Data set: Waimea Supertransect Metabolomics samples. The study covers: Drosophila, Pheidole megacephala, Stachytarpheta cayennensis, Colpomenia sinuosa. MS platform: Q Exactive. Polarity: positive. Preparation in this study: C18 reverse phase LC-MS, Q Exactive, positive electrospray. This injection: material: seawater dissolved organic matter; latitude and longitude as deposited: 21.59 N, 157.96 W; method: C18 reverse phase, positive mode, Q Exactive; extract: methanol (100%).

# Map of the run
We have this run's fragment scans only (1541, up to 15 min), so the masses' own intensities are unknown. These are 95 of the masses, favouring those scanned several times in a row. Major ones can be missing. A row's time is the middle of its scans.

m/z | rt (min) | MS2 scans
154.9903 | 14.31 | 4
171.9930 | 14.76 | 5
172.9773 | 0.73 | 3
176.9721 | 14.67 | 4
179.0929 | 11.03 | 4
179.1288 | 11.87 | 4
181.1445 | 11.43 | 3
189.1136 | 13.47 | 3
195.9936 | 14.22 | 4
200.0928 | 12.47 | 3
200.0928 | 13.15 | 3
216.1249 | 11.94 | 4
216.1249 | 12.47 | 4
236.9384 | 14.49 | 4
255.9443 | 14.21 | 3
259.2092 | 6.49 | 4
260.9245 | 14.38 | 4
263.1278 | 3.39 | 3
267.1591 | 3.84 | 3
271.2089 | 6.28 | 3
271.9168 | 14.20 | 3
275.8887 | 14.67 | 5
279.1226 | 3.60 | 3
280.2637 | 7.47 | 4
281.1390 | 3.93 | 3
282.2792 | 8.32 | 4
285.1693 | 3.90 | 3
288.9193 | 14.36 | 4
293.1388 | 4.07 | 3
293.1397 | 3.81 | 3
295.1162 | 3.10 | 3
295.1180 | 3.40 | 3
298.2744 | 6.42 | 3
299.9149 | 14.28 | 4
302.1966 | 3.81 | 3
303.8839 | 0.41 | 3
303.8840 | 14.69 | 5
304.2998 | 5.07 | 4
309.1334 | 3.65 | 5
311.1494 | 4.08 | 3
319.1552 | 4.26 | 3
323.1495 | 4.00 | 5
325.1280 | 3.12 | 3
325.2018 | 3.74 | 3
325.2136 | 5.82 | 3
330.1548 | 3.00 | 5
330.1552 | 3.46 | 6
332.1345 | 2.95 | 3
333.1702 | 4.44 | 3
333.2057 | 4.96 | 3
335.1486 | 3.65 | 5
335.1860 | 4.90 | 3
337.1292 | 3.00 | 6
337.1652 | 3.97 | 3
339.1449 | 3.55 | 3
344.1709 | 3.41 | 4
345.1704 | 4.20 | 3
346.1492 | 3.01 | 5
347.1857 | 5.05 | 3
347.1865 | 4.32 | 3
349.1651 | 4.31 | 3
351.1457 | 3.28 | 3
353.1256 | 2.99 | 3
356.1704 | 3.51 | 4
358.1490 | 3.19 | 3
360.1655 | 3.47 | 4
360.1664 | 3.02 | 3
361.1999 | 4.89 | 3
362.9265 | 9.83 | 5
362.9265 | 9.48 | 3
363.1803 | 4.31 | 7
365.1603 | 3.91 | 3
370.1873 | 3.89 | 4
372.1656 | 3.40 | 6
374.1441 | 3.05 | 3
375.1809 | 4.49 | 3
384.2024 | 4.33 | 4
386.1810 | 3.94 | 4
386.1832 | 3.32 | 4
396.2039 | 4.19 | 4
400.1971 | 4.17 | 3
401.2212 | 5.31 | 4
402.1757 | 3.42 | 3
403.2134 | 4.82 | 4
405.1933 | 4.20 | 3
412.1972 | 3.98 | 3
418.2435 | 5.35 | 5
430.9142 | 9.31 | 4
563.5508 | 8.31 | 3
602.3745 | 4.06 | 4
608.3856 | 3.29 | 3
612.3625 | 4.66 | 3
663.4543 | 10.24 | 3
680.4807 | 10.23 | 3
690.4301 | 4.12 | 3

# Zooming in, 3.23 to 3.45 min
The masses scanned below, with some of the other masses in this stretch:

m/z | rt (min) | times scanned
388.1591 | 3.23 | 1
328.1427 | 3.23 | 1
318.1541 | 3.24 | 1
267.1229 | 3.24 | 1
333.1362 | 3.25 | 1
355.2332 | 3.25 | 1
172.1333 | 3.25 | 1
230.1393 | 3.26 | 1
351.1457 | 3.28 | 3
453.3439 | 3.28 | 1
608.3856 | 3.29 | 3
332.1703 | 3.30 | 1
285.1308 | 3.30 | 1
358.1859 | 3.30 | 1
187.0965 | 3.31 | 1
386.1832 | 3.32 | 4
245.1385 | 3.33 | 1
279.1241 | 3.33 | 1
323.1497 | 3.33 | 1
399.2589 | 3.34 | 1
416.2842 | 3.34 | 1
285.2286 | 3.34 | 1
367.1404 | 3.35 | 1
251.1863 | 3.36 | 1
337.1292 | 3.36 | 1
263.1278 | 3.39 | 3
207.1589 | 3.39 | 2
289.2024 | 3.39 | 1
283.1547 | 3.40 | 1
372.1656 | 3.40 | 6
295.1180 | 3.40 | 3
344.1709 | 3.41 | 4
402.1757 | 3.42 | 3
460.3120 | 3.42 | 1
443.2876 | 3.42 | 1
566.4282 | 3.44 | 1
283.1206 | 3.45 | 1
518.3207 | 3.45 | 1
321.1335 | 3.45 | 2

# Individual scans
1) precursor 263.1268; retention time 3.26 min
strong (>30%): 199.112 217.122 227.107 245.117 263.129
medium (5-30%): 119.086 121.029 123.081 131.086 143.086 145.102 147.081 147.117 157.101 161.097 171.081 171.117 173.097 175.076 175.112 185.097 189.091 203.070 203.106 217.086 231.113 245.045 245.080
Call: The ion is C15H19O4+. Likely class: Prenol lipids.
Assigned peaks: 119.086: C9H11+; 121.029: C7H5O2+; 123.081: C8H11O+; 131.086: C10H11+; 143.086: C11H11+; 145.102: C11H13+; 147.081: C10H11O+; 147.117: C11H15+; 157.101: C12H13+; 161.097: C11H13O+; 171.081: C12H11O+ (C3H8O3 lost); 171.117: C13H15+ (C2H4O4 lost); 173.097: C12H13O+ (C3H6O3 lost); 175.076: C11H11O2+ (C4H8O2 lost); 175.112: C12H15O+ (C3H4O3 lost); 185.097: C13H13O+ (C2H6O3 lost); 189.091: C12H13O2+ (C3H6O2 lost); 199.112: C14H15O+ (CH2O2 + H2O lost); 203.070: C12H11O3+ (C3H8O lost); 217.086: C13H13O3+ (C2H6O lost); 217.122: C14H17O2+ (CH2O2 lost); 227.107: C15H15O2+ (2 H2O lost); 245.117: C15H17O3+ (H2O lost); 263.129: C15H19O4+ precursor

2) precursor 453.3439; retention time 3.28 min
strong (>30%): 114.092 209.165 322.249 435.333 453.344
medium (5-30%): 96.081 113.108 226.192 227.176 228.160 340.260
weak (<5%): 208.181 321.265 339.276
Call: The ion is C24H45N4O4+. Likely class: Lactams.
Assigned peaks: 96.081: C6H10N+; 113.108: C6H13N2+; 114.092: C6H12NO+; 209.165: C12H21N2O+; 226.192: C12H24N3O+; 227.176: C12H23N2O2+; 228.160: C12H22NO3+; 322.249: C18H32N3O2+; 339.276: C18H35N4O2+; 340.260: C18H34N3O3+; 435.333: C24H43N4O3+ (H2O lost); 453.344: C24H45N4O4+ precursor

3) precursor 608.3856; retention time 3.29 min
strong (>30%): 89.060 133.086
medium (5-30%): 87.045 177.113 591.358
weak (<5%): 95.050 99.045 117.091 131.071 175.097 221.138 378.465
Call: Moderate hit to HO-PEG13-OH, OCCOCCOCCOCCOCCOCCOCCOCCOCCOCCOCCOCCOCCO; C26H54O14 as [M+NH4]+. The formula is firmer than the structure.
Assigned peaks: 87.045: C4H7O2+; 89.060: C4H9O2+; 117.091: C6H13O2+; 133.086: C6H13O3+; 177.113: C8H17O4+; 221.138: C10H21O5+

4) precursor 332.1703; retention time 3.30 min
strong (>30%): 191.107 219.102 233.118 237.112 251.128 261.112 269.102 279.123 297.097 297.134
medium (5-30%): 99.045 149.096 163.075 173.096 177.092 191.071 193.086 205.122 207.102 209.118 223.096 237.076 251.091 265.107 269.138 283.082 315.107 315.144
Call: Ion C15H26NO7+, likely [M+NH4]+ of C15H22O7; structure open.
Assigned peaks: 99.045: C5H7O2+; 149.096: C10H13O+; 163.075: C10H11O2+; 173.096: C12H13O+; 177.092: C11H13O2+; 191.107: C12H15O2+; 205.122: C13H17O2+; 207.102: C12H15O3+; 209.118: C12H17O3+; 219.102: C13H15O3+; 223.096: C12H15O4+; 233.118: C14H17O3+; 237.076: C12H13O5+; 237.112: C13H17O4+; 251.091: C13H15O5+; 251.128: C14H19O4+; 261.112: C15H17O4+; 265.107: C14H17O5+; 269.102: C13H17O6+; 269.138: C14H21O5+ (CH5NO2 lost); 279.123: C15H19O5+ (2 H2O + NH3 lost); 297.134: C15H21O6+ (H2O + NH3 lost); 315.144: C15H23O7+ (NH3 lost)
Ranked candidates for C15H22O7 [M+NH4]+: COC(=O)C(C)C1CCC(=O)C2CCC3(C)OOC21C(O)O3: 19%; something else: 81%

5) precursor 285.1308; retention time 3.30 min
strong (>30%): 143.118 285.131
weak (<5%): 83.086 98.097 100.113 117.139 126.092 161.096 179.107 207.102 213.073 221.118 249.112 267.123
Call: Unknown.

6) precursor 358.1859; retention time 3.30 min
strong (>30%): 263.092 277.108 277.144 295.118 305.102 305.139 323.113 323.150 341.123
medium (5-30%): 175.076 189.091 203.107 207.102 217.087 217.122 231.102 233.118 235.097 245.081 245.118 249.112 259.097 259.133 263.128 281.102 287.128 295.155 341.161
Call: Ion C17H28NO7+, likely [M+NH4]+ of C17H24O7; structure open.
Assigned peaks: 175.076: C11H11O2+; 189.091: C12H13O2+; 207.102: C12H15O3+; 217.122: C14H17O2+; 231.102: C14H15O3+; 233.118: C14H17O3+; 245.081: C14H13O4+; 245.118: C15H17O3+; 249.112: C14H17O4+; 259.097: C15H15O4+; 259.133: C16H19O3+; 263.092: C14H15O5+; 263.128: C15H19O4+; 277.108: C15H17O5+; 277.144: C16H21O4+; 281.102: C14H17O6+; 287.128: C17H19O4+; 295.118: C15H19O6+; 295.155: C16H23O5+ (CH5NO2 lost); 305.139: C17H21O5+ (2 H2O + NH3 lost); 323.150: C17H23O6+ (H2O + NH3 lost); 341.161: C17H25O7+ (NH3 lost)

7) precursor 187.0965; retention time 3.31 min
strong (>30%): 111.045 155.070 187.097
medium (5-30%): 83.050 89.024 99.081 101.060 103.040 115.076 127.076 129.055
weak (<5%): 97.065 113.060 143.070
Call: Ion C9H15O4+, likely [M+H]+ of C9H14O4; structure open.
Assigned peaks: 83.050: C5H7O+; 89.024: C3H5O3+ (C6H10O lost); 99.081: C6H11O+ (C3H4O3 lost); 101.060: C5H9O2+ (C4H6O2 lost); 103.040: C4H7O3+ (C5H8O lost); 111.045: C6H7O2+ (C3H8O2 lost); 113.060: C6H9O2+ (C3H6O2 lost); 115.076: C6H11O2+ (C3H4O2 lost); 127.076: C7H11O2+ (C2H4O2 lost); 129.055: C6H9O3+ (C3H6O lost); 155.070: C8H11O3+ (CH4O lost); 187.097: C9H15O4+ precursor

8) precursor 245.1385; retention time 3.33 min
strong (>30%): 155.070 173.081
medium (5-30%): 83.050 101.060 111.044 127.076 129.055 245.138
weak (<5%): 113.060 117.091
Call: The ion is C12H21O5+.
Assigned peaks: 83.050: C5H7O+; 101.060: C5H9O2+; 111.044: C6H7O2+; 127.076: C7H11O2+; 129.055: C6H9O3+; 155.070: C8H11O3+ (C4H10O2 lost); 173.081: C8H13O4+ (C4H8O lost); 245.138: C12H21O5+ precursor

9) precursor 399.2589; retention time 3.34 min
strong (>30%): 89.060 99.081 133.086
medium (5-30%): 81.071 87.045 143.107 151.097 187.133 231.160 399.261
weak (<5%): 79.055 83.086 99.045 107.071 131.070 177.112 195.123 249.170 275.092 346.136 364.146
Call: The ion is C18H39O9+. Likely class: Organooxygen compounds.
Assigned peaks: 81.071: C6H9+; 87.045: C4H7O2+; 89.060: C4H9O2+; 99.081: C6H11O+; 133.086: C6H13O3+; 143.107: C8H15O2+; 151.097: C6H15O4+; 177.112: C8H17O4+; 187.133: C10H19O3+; 249.170: C12H25O5+; 399.261: C18H39O9+ precursor

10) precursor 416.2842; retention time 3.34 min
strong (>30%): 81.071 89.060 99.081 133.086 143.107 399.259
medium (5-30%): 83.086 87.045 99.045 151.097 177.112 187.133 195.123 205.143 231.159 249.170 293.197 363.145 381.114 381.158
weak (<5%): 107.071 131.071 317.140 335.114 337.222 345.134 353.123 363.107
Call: Ion C18H42NO9+, likely [M+NH4]+ of C18H38O9; structure open.
Assigned peaks: 81.071: C6H9+; 83.086: C6H11+; 87.045: C4H7O2+; 89.060: C4H9O2+; 99.045: C5H7O2+; 99.081: C6H11O+; 107.071: C4H11O3+; 133.086: C6H13O3+; 143.107: C8H15O2+; 151.097: C6H15O4+; 177.112: C8H17O4+; 187.133: C10H19O3+; 195.123: C8H19O5+; 205.143: C10H21O4+; 337.222: C16H33O7+; 399.259: C18H39O9+ (NH3 lost)

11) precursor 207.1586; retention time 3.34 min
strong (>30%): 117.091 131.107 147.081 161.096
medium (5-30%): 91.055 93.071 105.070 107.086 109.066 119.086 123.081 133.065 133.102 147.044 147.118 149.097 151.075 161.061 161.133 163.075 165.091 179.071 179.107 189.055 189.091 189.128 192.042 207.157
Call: Ion C10H23O4+, likely [M+H]+ of C10H22O4; structure open. Likely class: Organooxygen compounds.
Assigned peaks: 91.055: C7H7+; 93.071: C7H9+; 105.070: C8H9+; 107.086: C8H11+; 109.066: C7H9O+; 117.091: C6H13O2+ (C4H10O2 lost); 119.086: C9H11+; 123.081: C8H11O+; 131.107: C7H15O2+ (C3H8O2 lost)

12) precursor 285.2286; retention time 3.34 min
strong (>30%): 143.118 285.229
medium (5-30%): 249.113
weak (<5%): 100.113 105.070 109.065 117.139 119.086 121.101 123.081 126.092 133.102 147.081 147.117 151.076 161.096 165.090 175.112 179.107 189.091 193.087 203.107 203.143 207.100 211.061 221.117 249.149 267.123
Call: Possibly a dimer of the ion at 143.118. Tentative formulas, best first: C14H29N4O2+, score 0.16.

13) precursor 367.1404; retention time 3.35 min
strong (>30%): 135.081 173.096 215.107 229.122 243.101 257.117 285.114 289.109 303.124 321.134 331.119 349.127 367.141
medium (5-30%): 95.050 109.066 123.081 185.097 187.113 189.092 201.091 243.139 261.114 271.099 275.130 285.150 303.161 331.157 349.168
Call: The ion is C18H23O8+. Possibly formed in the source.
Assigned peaks: 95.050: C6H7O+; 109.066: C7H9O+; 123.081: C8H11O+; 135.081: C9H11O+; 185.097: C13H13O+; 187.113: C13H15O+; 189.092: C12H13O2+; 201.091: C13H13O2+; 215.107: C14H15O2+; 229.122: C15H17O2+; 243.101: C15H15O3+; 243.139: C16H19O2+; 261.114: C15H17O4+; 271.099: C16H15O4+; 275.130: C16H19O4+ (C2H4O4 lost); 285.114: C17H17O4+; 289.109: C16H17O5+ (C2H6O3 lost); 303.124: C17H19O5+ (CH2O2 + H2O lost); 321.134: C17H21O6+ (CH2O2 lost); 331.119: C18H19O6+ (2 H2O lost); 367.141: C18H23O8+ precursor

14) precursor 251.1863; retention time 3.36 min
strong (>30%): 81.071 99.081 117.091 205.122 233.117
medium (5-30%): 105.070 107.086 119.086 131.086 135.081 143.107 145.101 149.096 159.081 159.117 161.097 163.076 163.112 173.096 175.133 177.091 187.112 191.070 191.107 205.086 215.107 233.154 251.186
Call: Ion C12H27O5+, likely [M+H]+ of C12H26O5; structure open. Some main peaks are unassigned, so the spectrum may be mixed.

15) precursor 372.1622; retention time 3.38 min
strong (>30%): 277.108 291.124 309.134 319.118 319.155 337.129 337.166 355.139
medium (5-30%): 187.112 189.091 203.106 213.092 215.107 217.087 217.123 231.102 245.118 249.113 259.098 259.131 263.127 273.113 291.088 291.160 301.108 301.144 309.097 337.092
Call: Probably not a sample metabolite as such: calcium adduct ion, CaC12H32N2O6S+.

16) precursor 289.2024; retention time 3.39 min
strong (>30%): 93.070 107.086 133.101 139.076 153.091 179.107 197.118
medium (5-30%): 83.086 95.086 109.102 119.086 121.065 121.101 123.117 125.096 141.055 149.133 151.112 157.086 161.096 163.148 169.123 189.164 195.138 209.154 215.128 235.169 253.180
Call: The ion is C15H29O5+.
Assigned peaks: 83.086: C6H11+; 93.070: C7H9+; 95.086: C7H11+; 107.086: C8H11+; 109.102: C8H13+; 119.086: C9H11+; 121.065: C8H9O+; 121.101: C9H13+; 123.117: C9H15+; 125.096: C8H13O+; 133.101: C10H13+; 139.076: C8H11O2+; 141.055: C7H9O3+; 149.133: C11H17+; 151.112: C10H15O+; 153.091: C9H13O2+; 157.086: C8H13O3+; 163.148: C12H19+; 169.123: C10H17O2+; 189.164: C14H21+; 195.138: C12H19O2+; 209.154: C13H21O2+; 215.128: C11H19O4+ (C4H10O lost); 235.169: C15H23O2+ (3 H2O lost); 253.180: C15H25O3+ (2 H2O lost)

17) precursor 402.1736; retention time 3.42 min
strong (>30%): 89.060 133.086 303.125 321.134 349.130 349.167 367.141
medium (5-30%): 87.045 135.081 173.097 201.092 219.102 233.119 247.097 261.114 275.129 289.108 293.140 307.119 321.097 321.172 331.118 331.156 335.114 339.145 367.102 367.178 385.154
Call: Ion C18H28NO9+, likely [M+NH4]+ of C18H24O9; structure open. This scan alone may not settle the call.
Assigned peaks: 87.045: C4H7O2+; 89.060: C4H9O2+; 133.086: C6H13O3+; 135.081: C9H11O+; 173.097: C12H13O+; 201.092: C13H13O2+; 219.102: C13H15O3+; 233.119: C14H17O3+; 261.114: C15H17O4+; 275.129: C16H19O4+; 289.108: C16H17O5+; 293.140: C16H21O5+; 303.125: C17H19O5+; 307.119: C16H19O6+; 321.097: C16H17O7+; 321.134: C17H21O6+; 331.118: C18H19O6+; 335.114: C17H19O7+; 339.145: C17H23O7+ (CH5NO2 lost); 349.130: C18H21O7+ (2 H2O + NH3 lost); 367.141: C18H23O8+ (H2O + NH3 lost)

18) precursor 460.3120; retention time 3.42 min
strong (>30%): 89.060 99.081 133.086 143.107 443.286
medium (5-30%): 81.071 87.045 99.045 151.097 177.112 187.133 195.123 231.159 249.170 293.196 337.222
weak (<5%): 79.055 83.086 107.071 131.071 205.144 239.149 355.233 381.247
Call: Ion C20H46NO10+, likely [M+NH4]+ of C20H42O10; structure open.
Assigned peaks: 81.071: C6H9+; 83.086: C6H11+; 87.045: C4H7O2+; 89.060: C4H9O2+; 99.045: C5H7O2+; 99.081: C6H11O+; 131.071: C6H11O3+; 133.086: C6H13O3+; 143.107: C8H15O2+; 151.097: C6H15O4+; 177.112: C8H17O4+; 187.133: C10H19O3+; 195.123: C8H19O5+; 231.159: C12H23O4+; 249.170: C12H25O5+; 443.286: C20H43O10+ (NH3 lost)

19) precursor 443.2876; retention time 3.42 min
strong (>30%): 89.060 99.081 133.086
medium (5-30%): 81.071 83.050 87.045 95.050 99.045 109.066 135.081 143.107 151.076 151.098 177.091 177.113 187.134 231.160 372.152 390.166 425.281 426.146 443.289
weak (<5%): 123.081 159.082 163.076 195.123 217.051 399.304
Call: Tentative composition C20H43O10+. This scan alone may not settle the call.
Assigned peaks: 81.071: C6H9+; 83.050: C5H7O+; 87.045: C4H7O2+; 89.060: C4H9O2+; 95.050: C6H7O+; 99.045: C5H7O2+; 99.081: C6H11O+; 109.066: C7H9O+; 123.081: C8H11O+; 133.086: C6H13O3+; 135.081: C9H11O+; 143.107: C8H15O2+; 151.076: C9H11O2+; 151.098: C6H15O4+; 159.082: C11H11O+; 163.076: C10H11O2+; 177.091: C11H13O2+; 177.113: C8H17O4+; 187.134: C10H19O3+; 195.123: C8H19O5+; 231.160: C12H23O4+; 443.289: C20H43O10+ precursor

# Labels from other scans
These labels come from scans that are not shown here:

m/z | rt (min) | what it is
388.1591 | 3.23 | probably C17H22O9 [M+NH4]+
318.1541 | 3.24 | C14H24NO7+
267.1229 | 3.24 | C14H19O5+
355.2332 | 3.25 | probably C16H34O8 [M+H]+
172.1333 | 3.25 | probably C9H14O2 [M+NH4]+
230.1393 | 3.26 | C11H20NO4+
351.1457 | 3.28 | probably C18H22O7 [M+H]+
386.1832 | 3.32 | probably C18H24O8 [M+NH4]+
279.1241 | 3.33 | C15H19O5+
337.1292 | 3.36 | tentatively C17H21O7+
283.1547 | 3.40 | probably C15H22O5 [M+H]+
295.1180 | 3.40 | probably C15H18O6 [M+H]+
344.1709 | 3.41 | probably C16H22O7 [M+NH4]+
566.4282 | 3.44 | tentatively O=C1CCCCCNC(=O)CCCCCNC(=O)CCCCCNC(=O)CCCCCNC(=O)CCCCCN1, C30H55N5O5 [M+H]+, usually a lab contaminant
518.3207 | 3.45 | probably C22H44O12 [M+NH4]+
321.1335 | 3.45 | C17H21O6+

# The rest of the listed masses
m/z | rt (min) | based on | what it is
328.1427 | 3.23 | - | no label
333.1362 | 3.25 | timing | probably [M+H-H2O]+ of the molecule that gives 351.1457 (C18H22O7)
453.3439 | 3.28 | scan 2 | C24H45N4O4+
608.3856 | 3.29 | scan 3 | tentatively HO-PEG13-OH or an isomer, C26H54O14 [M+NH4]+, usually a lab contaminant
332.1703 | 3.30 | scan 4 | probably C15H22O7 [M+NH4]+
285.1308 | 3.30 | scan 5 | no label
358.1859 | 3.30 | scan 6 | probably C17H24O7 [M+NH4]+
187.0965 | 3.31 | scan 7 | probably C9H14O4 [M+H]+
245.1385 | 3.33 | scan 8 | C12H21O5+
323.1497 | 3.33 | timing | probably [M+H-H2O]+ of the molecule that gives 358.1859 (C17H24O7)
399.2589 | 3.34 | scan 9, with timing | probably [M+H]+ of the molecule that gives 416.2842 (C18H38O9), in a PEG-type series, so probably a contaminant
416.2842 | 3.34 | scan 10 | probably C18H38O9 [M+NH4]+, in a PEG-type series, so probably a contaminant
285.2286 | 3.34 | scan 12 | no label
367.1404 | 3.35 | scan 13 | C18H23O8+
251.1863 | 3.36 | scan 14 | probably C12H26O5 [M+H]+ (the spectrum may be mixed)
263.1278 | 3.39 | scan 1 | C15H19O4+
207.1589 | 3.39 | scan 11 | probably C10H22O4 [M+H]+
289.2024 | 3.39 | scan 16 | C15H29O5+
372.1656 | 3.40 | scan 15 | probably a calcium adduct ion
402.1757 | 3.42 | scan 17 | probably C18H24O9 [M+NH4]+
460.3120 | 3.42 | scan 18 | probably C20H42O10 [M+NH4]+, in a PEG-type series, so probably a contaminant
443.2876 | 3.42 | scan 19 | tentatively C20H43O10+
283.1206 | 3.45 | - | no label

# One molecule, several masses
- At 3.28 min, 2 masses probably come from one molecule, C18H22O7: 351.1457 [M+H]+ and 333.1362 [M+H-H2O]+.
- At 3.30 min, 2 masses probably come from one molecule, C17H24O7: 358.1859 [M+NH4]+ and 323.1497 [M+H-H2O]+.
- At 3.34 min, 2 masses probably come from one molecule, C18H38O9, in a PEG-type series, so probably a contaminant: 416.2842 [M+NH4]+ and 399.2589 [M+H]+.